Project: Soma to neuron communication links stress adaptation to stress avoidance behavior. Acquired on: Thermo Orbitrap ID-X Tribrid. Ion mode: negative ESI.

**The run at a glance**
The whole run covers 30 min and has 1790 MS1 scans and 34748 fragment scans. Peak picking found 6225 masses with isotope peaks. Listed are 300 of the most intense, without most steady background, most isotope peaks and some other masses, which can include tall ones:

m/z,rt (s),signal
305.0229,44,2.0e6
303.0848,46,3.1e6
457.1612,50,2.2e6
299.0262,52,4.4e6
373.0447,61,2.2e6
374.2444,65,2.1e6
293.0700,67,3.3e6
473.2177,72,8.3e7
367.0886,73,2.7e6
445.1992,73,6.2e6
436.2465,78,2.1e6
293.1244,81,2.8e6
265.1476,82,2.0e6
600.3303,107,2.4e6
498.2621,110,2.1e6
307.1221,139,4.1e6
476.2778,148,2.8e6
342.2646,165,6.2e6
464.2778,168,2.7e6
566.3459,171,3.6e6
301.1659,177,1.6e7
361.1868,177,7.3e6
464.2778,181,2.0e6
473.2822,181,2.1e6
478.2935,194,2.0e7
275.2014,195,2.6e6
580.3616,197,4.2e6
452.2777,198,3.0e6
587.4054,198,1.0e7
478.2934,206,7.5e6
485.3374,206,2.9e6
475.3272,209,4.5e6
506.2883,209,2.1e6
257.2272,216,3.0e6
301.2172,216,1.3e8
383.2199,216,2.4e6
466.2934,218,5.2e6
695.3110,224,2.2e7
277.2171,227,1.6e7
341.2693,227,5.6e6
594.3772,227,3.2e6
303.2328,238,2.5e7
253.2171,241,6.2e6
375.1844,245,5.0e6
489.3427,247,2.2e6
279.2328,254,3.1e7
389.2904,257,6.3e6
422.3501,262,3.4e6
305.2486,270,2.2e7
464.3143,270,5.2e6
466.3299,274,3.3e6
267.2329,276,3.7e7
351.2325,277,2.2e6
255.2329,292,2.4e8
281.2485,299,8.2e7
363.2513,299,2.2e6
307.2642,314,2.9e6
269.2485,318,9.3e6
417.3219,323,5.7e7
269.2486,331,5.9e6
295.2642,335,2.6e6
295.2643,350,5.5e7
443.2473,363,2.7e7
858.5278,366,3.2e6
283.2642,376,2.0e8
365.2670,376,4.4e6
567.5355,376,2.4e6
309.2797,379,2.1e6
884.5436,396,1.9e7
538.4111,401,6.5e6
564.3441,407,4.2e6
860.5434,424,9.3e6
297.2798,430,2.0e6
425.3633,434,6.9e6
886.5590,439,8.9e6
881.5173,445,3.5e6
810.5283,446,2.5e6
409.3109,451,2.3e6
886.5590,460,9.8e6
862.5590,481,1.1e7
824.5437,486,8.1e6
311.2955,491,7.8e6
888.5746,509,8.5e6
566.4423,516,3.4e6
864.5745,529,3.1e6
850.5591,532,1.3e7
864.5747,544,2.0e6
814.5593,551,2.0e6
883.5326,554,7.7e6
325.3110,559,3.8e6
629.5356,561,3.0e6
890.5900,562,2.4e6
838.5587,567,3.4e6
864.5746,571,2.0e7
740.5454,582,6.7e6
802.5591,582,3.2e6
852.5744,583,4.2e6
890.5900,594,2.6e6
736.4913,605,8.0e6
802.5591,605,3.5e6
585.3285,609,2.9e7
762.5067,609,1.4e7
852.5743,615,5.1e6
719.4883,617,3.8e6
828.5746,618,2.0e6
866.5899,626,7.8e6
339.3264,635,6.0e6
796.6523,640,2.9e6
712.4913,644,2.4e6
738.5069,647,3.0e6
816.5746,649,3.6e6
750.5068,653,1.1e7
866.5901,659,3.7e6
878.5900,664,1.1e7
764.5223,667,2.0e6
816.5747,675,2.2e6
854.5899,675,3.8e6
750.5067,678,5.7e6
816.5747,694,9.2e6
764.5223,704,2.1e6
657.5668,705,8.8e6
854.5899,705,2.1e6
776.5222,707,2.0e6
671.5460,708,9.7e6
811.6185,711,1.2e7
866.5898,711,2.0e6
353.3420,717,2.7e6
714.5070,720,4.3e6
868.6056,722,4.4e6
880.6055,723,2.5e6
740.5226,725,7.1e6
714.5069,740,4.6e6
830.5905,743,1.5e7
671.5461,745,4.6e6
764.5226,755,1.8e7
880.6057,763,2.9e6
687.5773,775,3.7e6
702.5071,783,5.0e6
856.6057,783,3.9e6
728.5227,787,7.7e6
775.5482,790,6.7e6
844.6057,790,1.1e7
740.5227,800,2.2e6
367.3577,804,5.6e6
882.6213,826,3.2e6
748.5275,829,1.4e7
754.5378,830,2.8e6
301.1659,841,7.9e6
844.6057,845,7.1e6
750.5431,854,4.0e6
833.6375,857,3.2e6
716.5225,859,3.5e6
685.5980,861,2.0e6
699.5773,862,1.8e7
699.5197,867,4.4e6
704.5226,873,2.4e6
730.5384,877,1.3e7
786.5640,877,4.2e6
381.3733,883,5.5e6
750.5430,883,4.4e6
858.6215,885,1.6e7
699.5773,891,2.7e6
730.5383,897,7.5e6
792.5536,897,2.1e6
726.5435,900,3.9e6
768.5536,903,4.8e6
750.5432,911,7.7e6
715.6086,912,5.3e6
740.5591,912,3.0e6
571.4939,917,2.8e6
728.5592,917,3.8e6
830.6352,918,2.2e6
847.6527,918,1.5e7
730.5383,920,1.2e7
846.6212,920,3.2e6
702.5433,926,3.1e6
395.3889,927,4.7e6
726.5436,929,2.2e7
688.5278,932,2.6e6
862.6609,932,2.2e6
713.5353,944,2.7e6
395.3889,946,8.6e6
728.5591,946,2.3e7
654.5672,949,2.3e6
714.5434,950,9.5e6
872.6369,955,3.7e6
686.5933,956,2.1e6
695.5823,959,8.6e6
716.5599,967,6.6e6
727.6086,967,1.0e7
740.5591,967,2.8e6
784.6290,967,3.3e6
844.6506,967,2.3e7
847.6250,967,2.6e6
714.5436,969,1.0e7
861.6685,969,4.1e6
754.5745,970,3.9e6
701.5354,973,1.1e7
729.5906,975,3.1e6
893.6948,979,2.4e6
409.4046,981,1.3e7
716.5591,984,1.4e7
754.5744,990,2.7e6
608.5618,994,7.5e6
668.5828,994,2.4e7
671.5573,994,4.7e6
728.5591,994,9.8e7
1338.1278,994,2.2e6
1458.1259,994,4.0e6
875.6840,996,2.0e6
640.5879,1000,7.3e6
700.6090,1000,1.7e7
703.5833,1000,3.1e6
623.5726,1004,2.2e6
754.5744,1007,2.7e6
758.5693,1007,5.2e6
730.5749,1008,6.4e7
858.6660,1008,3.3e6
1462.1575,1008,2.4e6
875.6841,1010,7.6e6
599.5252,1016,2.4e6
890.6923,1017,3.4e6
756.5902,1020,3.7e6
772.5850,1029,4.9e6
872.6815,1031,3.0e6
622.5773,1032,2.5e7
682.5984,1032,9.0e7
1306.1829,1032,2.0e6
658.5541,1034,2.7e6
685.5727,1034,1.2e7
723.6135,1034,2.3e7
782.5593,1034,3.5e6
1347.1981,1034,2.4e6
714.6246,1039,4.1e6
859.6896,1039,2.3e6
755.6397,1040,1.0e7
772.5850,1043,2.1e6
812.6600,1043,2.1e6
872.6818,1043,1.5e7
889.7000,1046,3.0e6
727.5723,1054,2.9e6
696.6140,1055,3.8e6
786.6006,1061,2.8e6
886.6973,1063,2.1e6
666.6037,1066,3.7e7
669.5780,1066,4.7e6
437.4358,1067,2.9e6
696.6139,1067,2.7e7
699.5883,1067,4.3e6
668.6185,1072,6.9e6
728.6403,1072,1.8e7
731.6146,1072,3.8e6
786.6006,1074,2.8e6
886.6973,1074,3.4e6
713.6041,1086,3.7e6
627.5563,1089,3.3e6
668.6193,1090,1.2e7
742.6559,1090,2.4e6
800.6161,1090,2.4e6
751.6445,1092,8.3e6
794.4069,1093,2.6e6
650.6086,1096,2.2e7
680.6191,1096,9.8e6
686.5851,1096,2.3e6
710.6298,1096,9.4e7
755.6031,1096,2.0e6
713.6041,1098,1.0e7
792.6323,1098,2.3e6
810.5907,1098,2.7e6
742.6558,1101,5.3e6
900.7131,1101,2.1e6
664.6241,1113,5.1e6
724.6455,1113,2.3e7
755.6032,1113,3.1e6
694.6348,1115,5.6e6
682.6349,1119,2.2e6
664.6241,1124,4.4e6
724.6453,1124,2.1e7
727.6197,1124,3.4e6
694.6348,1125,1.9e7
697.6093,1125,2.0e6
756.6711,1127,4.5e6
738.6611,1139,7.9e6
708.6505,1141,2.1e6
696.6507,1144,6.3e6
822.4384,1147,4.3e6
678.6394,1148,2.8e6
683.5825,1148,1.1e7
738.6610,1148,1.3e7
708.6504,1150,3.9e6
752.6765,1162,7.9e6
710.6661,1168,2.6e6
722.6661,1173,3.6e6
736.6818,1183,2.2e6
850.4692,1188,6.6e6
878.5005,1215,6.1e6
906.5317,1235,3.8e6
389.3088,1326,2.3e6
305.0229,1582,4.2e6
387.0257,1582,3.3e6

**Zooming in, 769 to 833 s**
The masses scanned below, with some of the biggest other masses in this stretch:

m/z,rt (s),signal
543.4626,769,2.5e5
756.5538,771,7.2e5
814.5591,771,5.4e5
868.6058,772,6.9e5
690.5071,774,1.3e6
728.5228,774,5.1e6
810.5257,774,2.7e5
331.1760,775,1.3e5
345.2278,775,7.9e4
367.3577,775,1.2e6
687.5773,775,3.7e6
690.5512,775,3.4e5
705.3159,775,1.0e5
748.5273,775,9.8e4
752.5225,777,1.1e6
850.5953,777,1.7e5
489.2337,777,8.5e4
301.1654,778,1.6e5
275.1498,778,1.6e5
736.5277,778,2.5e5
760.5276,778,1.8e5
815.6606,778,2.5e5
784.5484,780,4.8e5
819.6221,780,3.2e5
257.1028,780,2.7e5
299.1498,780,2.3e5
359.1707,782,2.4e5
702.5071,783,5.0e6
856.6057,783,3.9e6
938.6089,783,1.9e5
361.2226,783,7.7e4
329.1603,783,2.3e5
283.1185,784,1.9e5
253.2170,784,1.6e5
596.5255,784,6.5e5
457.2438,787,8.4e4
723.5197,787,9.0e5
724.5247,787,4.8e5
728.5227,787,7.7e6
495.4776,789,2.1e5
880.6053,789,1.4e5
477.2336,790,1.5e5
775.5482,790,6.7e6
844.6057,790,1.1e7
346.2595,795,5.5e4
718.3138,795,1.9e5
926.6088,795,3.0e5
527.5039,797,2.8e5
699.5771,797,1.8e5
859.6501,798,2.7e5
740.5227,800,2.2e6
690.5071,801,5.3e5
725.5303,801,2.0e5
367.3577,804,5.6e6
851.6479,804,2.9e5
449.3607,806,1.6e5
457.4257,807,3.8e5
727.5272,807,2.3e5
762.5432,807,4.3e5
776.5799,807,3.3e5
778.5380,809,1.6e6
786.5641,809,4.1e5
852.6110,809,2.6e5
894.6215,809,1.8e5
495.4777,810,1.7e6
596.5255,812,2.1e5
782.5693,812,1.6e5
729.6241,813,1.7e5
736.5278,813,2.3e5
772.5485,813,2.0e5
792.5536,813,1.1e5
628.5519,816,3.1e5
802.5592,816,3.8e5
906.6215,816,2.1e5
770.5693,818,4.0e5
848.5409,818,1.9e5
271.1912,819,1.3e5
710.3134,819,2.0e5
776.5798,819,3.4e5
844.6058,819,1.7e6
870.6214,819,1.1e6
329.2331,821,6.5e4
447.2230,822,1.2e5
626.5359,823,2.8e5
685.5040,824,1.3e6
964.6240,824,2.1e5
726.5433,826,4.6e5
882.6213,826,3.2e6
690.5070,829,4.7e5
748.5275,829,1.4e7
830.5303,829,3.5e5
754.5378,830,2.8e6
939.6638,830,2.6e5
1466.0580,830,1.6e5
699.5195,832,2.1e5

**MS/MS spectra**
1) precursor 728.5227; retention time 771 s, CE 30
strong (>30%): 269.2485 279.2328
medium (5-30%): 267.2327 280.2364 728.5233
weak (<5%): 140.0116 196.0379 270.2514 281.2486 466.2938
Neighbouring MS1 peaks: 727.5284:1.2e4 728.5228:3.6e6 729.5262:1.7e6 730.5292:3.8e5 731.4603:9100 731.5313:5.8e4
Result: The fragments point to phosphatidylethanolamine: PE 17:0_18:2, C40H76NO8P, [M-H]-.
Peak assignments: 728.5233 = C40H75NO8P- precursor | 466.2938 = C22H45NO7P- | 281.2486 = C18H33O2- | 279.2328 = C18H31O2- | 269.2485 = C17H33O2- | 267.2327 = C17H31O2-

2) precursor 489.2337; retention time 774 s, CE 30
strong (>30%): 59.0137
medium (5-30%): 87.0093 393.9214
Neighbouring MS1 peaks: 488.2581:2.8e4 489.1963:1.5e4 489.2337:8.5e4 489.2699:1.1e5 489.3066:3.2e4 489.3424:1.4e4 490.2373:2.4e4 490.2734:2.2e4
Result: Ion formula probably C23H37O11-. This scan alone may not settle the call. The spectrum may be mixed.
Peak assignments: 87.0093 = C3H3O3- | 59.0137 = C2H3O2-

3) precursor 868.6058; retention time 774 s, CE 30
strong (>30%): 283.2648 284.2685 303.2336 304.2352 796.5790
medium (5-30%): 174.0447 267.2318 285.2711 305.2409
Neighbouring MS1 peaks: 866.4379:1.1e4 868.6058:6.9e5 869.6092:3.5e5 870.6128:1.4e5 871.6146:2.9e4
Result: Composition C48H87NO10P-; not identified further.

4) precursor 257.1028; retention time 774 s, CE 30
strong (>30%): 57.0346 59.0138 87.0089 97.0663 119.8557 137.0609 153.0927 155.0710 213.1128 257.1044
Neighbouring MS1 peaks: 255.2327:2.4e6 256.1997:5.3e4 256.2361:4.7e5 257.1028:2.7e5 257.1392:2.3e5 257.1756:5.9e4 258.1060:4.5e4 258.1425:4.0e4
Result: Composition C12H17O6-; not identified further.
Peak assignments: 257.1044 = C12H17O6- precursor | 213.1128 = C11H17O4- | 155.0710 = C8H11O3- | 153.0927 = C9H13O2- | 137.0609 = C8H9O2- | 97.0663 = C6H9O- | 87.0089 = C3H3O3- | 59.0138 = C2H3O2- | 57.0346 = C3H5O-

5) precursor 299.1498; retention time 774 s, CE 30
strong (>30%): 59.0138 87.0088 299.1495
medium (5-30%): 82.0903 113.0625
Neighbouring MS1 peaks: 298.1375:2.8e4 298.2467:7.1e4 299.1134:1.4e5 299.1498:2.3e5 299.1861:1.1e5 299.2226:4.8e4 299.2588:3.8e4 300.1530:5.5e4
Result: Composition C15H23O6-; not identified further. This scan alone may not settle the call. The spectrum may be mixed.
Peak assignments: 299.1495 = C15H23O6- precursor | 87.0088 = C3H3O3- | 59.0138 = C2H3O2-

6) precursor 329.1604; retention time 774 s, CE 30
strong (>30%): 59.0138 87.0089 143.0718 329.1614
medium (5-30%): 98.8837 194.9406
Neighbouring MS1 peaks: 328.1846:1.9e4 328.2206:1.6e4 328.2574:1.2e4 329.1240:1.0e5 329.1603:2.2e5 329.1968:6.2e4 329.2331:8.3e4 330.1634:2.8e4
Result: Ion formula probably C16H25O7-. This scan alone may not settle the call. The spectrum may be mixed.
Peak assignments: 329.1614 = C16H25O7- precursor | 143.0718 = C7H11O3- | 87.0089 = C3H3O3- | 59.0138 = C2H3O2-

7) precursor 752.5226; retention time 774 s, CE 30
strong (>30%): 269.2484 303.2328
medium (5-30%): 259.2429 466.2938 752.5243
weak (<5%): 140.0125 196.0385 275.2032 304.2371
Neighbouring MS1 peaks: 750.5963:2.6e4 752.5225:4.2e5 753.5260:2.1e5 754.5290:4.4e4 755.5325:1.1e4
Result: phosphatidylethanolamine; PE 17:0_20:4; C42H76NO8P; [M-H]-.
Peak assignments: 752.5243 = C42H75NO8P- precursor | 466.2938 = C22H45NO7P- | 303.2328 = C20H31O2- | 269.2484 = C17H33O2- | 259.2429 = C19H31-

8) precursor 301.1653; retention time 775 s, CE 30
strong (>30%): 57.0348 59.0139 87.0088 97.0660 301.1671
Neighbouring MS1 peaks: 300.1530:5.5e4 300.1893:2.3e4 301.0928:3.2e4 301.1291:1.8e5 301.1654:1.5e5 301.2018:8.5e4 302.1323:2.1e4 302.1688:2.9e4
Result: Composition C15H25O6-; not identified further.
Peak assignments: 301.1671 = C15H25O6- precursor | 97.0660 = C6H9O- | 87.0088 = C3H3O3- | 59.0139 = C2H3O2- | 57.0348 = C3H5O-

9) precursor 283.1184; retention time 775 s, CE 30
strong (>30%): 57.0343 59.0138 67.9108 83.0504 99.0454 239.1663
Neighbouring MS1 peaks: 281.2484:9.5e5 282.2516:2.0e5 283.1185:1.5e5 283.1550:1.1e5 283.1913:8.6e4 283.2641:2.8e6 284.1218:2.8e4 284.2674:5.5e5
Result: Composition C14H19O6-; not identified further. The spectrum may be mixed.
Peak assignments: 99.0454 = C5H7O2- | 83.0504 = C5H7O- | 59.0138 = C2H3O2- | 57.0343 = C3H5O-

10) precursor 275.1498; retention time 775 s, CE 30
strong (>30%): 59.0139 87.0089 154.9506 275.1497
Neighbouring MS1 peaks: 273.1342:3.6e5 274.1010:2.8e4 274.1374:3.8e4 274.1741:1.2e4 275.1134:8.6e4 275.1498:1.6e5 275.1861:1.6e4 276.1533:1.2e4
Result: Composition C13H23O6-; not identified further.
Peak assignments: 275.1497 = C13H23O6- precursor | 87.0089 = C3H3O3- | 59.0139 = C2H3O2-

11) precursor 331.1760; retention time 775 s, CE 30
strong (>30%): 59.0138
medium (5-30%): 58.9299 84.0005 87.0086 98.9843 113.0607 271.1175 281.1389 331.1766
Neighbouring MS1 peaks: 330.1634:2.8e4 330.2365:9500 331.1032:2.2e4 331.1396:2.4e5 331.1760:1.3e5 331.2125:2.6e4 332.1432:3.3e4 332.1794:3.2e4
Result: Composition C16H27O7-; not identified further.
Peak assignments: 331.1766 = C16H27O7- precursor | 281.1389 = C15H21O5- | 113.0607 = C6H9O2- | 87.0086 = C3H3O3- | 59.0138 = C2H3O2-

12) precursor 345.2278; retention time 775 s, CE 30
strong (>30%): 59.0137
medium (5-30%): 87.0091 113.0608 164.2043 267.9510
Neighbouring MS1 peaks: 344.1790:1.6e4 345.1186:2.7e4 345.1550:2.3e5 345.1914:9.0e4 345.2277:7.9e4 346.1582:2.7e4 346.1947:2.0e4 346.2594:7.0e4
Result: Composition C18H33O6-; not identified further.
Peak assignments: 113.0608 = C6H9O2- | 87.0091 = C3H3O3- | 59.0137 = C2H3O2-

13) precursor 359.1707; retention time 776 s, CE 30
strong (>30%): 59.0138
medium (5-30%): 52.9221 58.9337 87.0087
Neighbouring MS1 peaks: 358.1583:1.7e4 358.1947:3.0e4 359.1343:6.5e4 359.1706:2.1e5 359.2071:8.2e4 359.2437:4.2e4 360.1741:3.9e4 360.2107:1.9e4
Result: Composition C17H27O8-; not identified further.
Peak assignments: 87.0087 = C3H3O3- | 59.0138 = C2H3O2-

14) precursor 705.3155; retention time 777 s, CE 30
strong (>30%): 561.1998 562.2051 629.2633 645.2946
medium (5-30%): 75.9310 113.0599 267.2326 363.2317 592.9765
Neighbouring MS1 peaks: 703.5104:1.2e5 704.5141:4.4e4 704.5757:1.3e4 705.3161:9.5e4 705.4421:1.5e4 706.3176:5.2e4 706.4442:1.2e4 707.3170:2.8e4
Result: Precursor loses C2H4O2 to 645.2946.

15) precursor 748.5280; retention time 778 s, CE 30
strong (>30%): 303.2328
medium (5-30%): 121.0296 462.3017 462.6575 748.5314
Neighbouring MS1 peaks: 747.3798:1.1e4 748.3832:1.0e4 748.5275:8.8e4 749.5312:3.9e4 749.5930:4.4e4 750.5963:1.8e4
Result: C43H75NO7P-; most likely C43H76NO7P as [M-H]-. No structure assigned. Likely class: Glycerophospholipids.
Peak assignments: 748.5314 = C43H75NO7P- precursor | 303.2328 = C20H31O2- | 121.0296 = C7H5O2-

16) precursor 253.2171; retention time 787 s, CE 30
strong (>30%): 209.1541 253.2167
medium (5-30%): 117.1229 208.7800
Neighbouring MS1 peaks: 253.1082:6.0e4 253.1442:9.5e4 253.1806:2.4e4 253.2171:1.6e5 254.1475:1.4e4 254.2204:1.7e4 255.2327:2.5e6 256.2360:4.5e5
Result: Composition C16H29O2-; not identified further. Possibly formed in the source.
Peak assignments: 253.2167 = C16H29O2- precursor | 209.1541 = C13H21O2-

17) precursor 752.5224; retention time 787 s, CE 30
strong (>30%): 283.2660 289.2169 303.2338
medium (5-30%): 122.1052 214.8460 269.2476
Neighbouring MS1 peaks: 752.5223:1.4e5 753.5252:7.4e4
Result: C42H75NO8P-; most likely C42H76NO8P as [M-H]-. No structure assigned.
Peak assignments: 303.2338 = C20H31O2- | 289.2169 = C19H29O2- | 269.2476 = C17H33O2-

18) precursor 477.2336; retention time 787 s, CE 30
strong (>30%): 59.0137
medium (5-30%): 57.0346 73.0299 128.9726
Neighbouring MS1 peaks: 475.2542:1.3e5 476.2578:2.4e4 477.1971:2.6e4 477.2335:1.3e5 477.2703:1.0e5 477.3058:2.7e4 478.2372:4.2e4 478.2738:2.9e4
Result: Composition C22H37O11-; not identified further.
Peak assignments: 73.0299 = C3H5O2- | 59.0137 = C2H3O2- | 57.0346 = C3H5O-

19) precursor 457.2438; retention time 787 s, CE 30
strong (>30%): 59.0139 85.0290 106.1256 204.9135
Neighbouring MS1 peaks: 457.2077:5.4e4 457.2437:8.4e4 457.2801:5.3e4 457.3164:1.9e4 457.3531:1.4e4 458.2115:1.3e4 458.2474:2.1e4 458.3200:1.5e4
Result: Composition C23H37O9-; not identified further.
Peak assignments: 85.0290 = C4H5O2- | 59.0139 = C2H3O2-

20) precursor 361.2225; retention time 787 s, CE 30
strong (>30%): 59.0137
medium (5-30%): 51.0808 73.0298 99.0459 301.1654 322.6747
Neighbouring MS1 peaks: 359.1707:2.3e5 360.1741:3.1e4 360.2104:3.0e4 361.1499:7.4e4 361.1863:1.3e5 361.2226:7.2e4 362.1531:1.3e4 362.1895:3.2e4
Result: Composition C18H33O7-; not identified further.
Peak assignments: 301.1654 = C15H25O6- | 99.0459 = C5H7O2- | 73.0298 = C3H5O2- | 59.0137 = C2H3O2-

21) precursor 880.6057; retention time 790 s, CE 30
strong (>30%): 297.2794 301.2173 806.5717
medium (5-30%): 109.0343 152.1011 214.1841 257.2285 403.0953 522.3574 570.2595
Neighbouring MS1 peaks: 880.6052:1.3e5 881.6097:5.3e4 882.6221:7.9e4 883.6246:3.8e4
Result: The fragments point to phosphatidylcholine: PC 19:0_20:5, C47H84NO8P, [M+CH3COO]-.
Peak assignments: 806.5717 = C46H81NO8P- | 522.3574 = C26H53NO7P- | 403.0953 = C20H20O7P- | 301.2173 = C20H29O2- | 297.2794 = C19H37O2-

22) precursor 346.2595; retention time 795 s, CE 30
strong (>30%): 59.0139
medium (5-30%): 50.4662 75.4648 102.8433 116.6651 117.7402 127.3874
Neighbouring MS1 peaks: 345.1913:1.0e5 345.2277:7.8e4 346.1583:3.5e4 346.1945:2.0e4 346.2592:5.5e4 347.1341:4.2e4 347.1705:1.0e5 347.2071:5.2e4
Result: Composition C18H36NO5-; not identified further. This scan alone may not settle the call. The spectrum may be mixed.
Peak assignments: 59.0139 = C2H3O2-

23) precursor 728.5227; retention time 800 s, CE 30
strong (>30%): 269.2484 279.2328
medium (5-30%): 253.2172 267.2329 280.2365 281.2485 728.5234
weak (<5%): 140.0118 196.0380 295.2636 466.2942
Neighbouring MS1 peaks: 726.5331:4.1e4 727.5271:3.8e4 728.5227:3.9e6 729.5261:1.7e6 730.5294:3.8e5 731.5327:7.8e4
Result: [M-H]- of PE 35:2, C40H76NO8P (rule-based lipid annotation).
Peak assignments: 728.5234 = C40H75NO8P- precursor | 466.2942 = C22H45NO7P- | 281.2485 = C18H33O2- | 279.2328 = C18H31O2- | 269.2484 = C17H33O2- | 267.2329 = C17H31O2- | 253.2172 = C16H29O2- | 140.0118 = C2H7NO4P-

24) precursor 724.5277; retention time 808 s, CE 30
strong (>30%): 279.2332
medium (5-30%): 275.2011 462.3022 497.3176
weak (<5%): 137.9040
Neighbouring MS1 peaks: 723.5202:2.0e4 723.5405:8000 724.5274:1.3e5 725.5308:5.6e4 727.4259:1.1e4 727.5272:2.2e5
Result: C41H75NO7P-; most likely C41H76NO7P as [M-H]-. No structure assigned. Likely class: Glycerophospholipids.
Peak assignments: 279.2332 = C18H31O2- | 275.2011 = C18H27O2-

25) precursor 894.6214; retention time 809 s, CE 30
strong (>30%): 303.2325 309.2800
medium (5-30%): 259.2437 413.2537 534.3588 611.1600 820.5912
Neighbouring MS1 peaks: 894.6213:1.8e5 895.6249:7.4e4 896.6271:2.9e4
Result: C50H89NO10P-; most likely C48H86NO8P as [M+CH3COO]-. No structure assigned.
Peak assignments: 413.2537 = C22H37O7- | 309.2800 = C20H37O2- | 303.2325 = C20H31O2- | 259.2437 = C19H31-

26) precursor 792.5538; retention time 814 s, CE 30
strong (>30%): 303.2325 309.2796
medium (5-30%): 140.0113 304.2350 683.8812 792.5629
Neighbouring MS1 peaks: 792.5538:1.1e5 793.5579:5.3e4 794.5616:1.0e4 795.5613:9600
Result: Level 3: PE 20:1_20:4 | C45H80NO8P | [M-H]-.
Peak assignments: 792.5629 = C45H79NO8P- precursor | 309.2796 = C20H37O2- | 303.2325 = C20H31O2- | 140.0113 = C2H7NO4P-

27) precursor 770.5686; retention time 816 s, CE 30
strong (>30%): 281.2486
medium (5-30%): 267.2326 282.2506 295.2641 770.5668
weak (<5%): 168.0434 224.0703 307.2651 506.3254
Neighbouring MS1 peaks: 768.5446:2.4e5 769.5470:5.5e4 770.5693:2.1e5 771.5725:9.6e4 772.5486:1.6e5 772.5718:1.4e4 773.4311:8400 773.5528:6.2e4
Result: C43H81NO8P-; most likely C43H82NO8P as [M-H]-. No structure assigned.
Peak assignments: 770.5668 = C43H81NO8P- precursor | 295.2641 = C19H35O2- | 281.2486 = C18H33O2- | 267.2326 = C17H31O2-

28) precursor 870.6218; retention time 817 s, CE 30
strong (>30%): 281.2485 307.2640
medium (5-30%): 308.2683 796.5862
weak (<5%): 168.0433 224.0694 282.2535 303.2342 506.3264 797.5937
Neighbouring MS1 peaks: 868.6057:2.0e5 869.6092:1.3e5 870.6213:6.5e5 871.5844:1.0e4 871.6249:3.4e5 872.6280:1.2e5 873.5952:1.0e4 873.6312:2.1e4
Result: [M+CH3COO]- of PC 18:1_20:2, C46H86NO8P (rule-based lipid annotation).
Peak assignments: 796.5862 = C45H83NO8P- | 307.2640 = C20H35O2- | 281.2485 = C18H33O2- | 168.0433 = C4H11NO4P-

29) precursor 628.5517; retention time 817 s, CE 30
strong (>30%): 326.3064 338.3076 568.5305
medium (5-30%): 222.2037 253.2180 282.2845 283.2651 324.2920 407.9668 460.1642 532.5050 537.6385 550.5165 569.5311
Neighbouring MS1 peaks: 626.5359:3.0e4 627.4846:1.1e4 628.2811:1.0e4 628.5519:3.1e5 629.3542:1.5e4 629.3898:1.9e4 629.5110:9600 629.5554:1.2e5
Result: C37H74NO6-; most likely C35H71NO4 as [M+CH3COO]-. No structure assigned. Likely class: Sphingolipids.
Peak assignments: 568.5305 = C35H70NO4- | 326.3064 = C20H40NO2- | 253.2180 = C16H29O2-

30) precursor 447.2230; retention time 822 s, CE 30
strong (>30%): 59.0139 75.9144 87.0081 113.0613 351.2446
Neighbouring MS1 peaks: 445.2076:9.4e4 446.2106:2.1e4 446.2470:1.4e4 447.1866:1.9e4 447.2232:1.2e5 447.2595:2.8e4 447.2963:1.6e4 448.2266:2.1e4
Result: Composition C21H35O10-; not identified further.
Peak assignments: 113.0613 = C6H9O2- | 87.0081 = C3H3O3- | 59.0139 = C2H3O2-

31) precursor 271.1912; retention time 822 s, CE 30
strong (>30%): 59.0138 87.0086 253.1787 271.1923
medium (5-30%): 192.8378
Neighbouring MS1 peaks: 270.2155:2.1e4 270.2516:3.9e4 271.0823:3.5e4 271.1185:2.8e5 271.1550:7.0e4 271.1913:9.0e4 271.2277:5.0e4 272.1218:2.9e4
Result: Composition C15H27O4-; not identified further.
Peak assignments: 271.1923 = C15H27O4- precursor | 87.0086 = C3H3O3- | 59.0138 = C2H3O2-

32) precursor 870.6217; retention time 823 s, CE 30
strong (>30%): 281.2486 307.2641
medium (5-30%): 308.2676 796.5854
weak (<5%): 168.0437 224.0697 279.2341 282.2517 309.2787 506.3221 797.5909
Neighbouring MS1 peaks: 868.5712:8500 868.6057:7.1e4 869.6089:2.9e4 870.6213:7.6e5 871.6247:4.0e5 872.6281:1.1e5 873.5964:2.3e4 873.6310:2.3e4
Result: Lipid: PC 18:1_20:2 (C46H86NO8P, [M+CH3COO]-).
Peak assignments: 796.5854 = C45H83NO8P- | 307.2641 = C20H35O2- | 281.2486 = C18H33O2-

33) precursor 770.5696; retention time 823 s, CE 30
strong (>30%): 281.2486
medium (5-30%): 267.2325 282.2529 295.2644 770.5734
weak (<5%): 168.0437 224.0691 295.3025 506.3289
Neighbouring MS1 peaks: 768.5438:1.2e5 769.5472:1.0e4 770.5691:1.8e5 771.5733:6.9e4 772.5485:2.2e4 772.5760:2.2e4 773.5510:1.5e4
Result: C43H81NO8P-; most likely C43H82NO8P as [M-H]-. No structure assigned.
Peak assignments: 770.5734 = C43H81NO8P- precursor | 295.2644 = C19H35O2- | 281.2486 = C18H33O2- | 267.2325 = C17H31O2- | 168.0437 = C4H11NO4P-

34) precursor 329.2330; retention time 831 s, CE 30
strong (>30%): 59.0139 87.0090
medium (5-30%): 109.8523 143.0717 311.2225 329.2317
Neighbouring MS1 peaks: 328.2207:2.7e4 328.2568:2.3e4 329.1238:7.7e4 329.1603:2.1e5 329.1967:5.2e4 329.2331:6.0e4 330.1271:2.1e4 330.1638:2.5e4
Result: Composition C18H33O5-; not identified further.
Peak assignments: 329.2317 = C18H33O5- precursor | 311.2225 = C18H31O4- | 143.0717 = C7H11O3- | 87.0090 = C3H3O3- | 59.0139 = C2H3O2-

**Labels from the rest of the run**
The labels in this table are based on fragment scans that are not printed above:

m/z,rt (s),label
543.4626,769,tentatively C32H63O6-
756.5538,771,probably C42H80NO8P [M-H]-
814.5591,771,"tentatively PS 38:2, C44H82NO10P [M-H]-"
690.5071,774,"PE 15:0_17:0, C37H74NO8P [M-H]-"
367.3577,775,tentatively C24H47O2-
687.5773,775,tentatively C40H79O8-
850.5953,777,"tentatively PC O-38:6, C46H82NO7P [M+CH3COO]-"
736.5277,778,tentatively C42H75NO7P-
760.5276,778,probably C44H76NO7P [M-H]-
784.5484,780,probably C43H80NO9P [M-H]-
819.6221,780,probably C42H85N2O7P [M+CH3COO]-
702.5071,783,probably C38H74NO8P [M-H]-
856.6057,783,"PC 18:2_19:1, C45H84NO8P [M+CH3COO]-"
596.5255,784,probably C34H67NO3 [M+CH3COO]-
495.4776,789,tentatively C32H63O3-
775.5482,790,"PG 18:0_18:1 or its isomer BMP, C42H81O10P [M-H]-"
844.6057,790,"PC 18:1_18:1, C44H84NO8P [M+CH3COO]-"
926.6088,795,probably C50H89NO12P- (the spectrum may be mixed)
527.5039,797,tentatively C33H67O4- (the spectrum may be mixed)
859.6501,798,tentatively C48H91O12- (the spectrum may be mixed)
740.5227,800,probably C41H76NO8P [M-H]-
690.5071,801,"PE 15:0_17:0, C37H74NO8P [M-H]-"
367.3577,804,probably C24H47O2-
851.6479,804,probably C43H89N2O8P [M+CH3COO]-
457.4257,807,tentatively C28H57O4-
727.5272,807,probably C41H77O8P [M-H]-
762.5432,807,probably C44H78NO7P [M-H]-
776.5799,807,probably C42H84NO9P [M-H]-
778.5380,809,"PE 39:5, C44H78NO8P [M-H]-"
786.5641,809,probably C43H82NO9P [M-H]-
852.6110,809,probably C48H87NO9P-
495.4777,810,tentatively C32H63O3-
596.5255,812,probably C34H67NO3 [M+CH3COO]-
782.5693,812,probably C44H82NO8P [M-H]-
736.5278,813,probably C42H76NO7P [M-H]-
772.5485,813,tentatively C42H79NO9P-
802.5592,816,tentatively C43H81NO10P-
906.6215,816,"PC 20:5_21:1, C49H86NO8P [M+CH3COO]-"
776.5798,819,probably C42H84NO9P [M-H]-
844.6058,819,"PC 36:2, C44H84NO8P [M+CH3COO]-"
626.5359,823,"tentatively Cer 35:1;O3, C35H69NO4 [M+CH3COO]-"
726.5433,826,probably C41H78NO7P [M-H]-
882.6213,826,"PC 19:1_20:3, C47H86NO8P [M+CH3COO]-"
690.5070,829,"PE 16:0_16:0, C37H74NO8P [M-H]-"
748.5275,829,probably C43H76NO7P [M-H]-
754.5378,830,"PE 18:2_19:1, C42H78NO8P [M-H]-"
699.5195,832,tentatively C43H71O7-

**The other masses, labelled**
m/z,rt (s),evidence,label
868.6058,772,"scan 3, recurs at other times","probably C48H87NO10P- (perhaps background, or a peak's tail)"
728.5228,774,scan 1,"PE 17:0_18:2, C40H76NO8P [M-H]-"
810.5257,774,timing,probably [M-H+CH3COONa]- of the molecule that gives 728.5228 (PE 17:0_18:2)
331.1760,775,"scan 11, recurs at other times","C16H27O7- (perhaps background, or a peak's tail)"
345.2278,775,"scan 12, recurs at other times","C18H33O6- (perhaps background, or a peak's tail)"
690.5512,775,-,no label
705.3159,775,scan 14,no label
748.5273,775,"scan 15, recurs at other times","probably C43H76NO7P [M-H]- (perhaps background, or a peak's tail)"
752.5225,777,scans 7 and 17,"PE 17:0_20:4, C42H76NO8P [M-H]-"
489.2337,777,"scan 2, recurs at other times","tentatively C23H37O11- (the spectrum may be mixed) (perhaps background, or a peak's tail)"
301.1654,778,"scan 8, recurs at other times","C15H25O6- (perhaps background, or a peak's tail)"
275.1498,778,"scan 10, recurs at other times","C13H23O6- (perhaps background, or a peak's tail)"
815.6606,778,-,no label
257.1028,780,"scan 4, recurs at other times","C12H17O6- (perhaps background, or a peak's tail)"
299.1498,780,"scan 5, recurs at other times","probably C15H23O6- (the spectrum may be mixed) (perhaps background, or a peak's tail)"
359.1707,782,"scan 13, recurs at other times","C17H27O8- (perhaps background, or a peak's tail)"
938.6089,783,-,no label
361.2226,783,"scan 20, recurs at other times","C18H33O7- (perhaps background, or a peak's tail)"
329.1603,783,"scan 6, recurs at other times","tentatively C16H25O7- (the spectrum may be mixed) (perhaps background, or a peak's tail)"
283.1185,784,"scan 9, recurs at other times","C14H19O6- (the spectrum may be mixed) (perhaps background, or a peak's tail)"
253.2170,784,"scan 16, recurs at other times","C16H29O2- (perhaps background, or a peak's tail)"
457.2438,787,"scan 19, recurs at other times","C23H37O9- (perhaps background, or a peak's tail)"
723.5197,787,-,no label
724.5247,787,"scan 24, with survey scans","probably an isotope peak of 723.5197, and not the ion that its scan alone suggests"
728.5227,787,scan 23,"PE 35:2, C40H76NO8P [M-H]-"
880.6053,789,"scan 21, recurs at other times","PC 19:0_20:5, C47H84NO8P [M+CH3COO]- (perhaps background, or a peak's tail)"
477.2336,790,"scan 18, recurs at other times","C22H37O11- (perhaps background, or a peak's tail)"
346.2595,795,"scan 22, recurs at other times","probably C18H36NO5- (the spectrum may be mixed) (perhaps background, or a peak's tail)"
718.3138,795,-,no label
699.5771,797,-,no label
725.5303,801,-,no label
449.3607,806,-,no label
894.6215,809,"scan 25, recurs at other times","probably C48H86NO8P [M+CH3COO]- (perhaps background, or a peak's tail)"
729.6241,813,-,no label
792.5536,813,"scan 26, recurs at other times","PE 20:1_20:4, C45H80NO8P [M-H]- (perhaps background, or a peak's tail)"
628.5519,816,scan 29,probably C35H71NO4 [M+CH3COO]-
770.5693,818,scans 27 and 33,probably C43H82NO8P [M-H]-
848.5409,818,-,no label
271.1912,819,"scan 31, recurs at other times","C15H27O4- (perhaps background, or a peak's tail)"
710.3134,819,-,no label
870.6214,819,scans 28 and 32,"PC 18:1_20:2, C46H86NO8P [M+CH3COO]-"
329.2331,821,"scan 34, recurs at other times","C18H33O5- (perhaps background, or a peak's tail)"
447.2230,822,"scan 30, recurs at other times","C21H35O10- (perhaps background, or a peak's tail)"
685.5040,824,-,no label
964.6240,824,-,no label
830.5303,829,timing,probably [M-H+CH3COONa]- of the molecule that gives 748.5275 (C43H76NO7P)
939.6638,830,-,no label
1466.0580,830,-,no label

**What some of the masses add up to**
- At 774 s, 2 masses probably come from one molecule, PE 17:0_18:2 (C40H76NO8P): 728.5228 [M-H]- and 810.5257 [M-H+CH3COONa]-.
- At 829 s, 2 masses probably come from one molecule, C43H76NO7P: 748.5275 [M-H]- and 830.5303 [M-H+CH3COONa]-.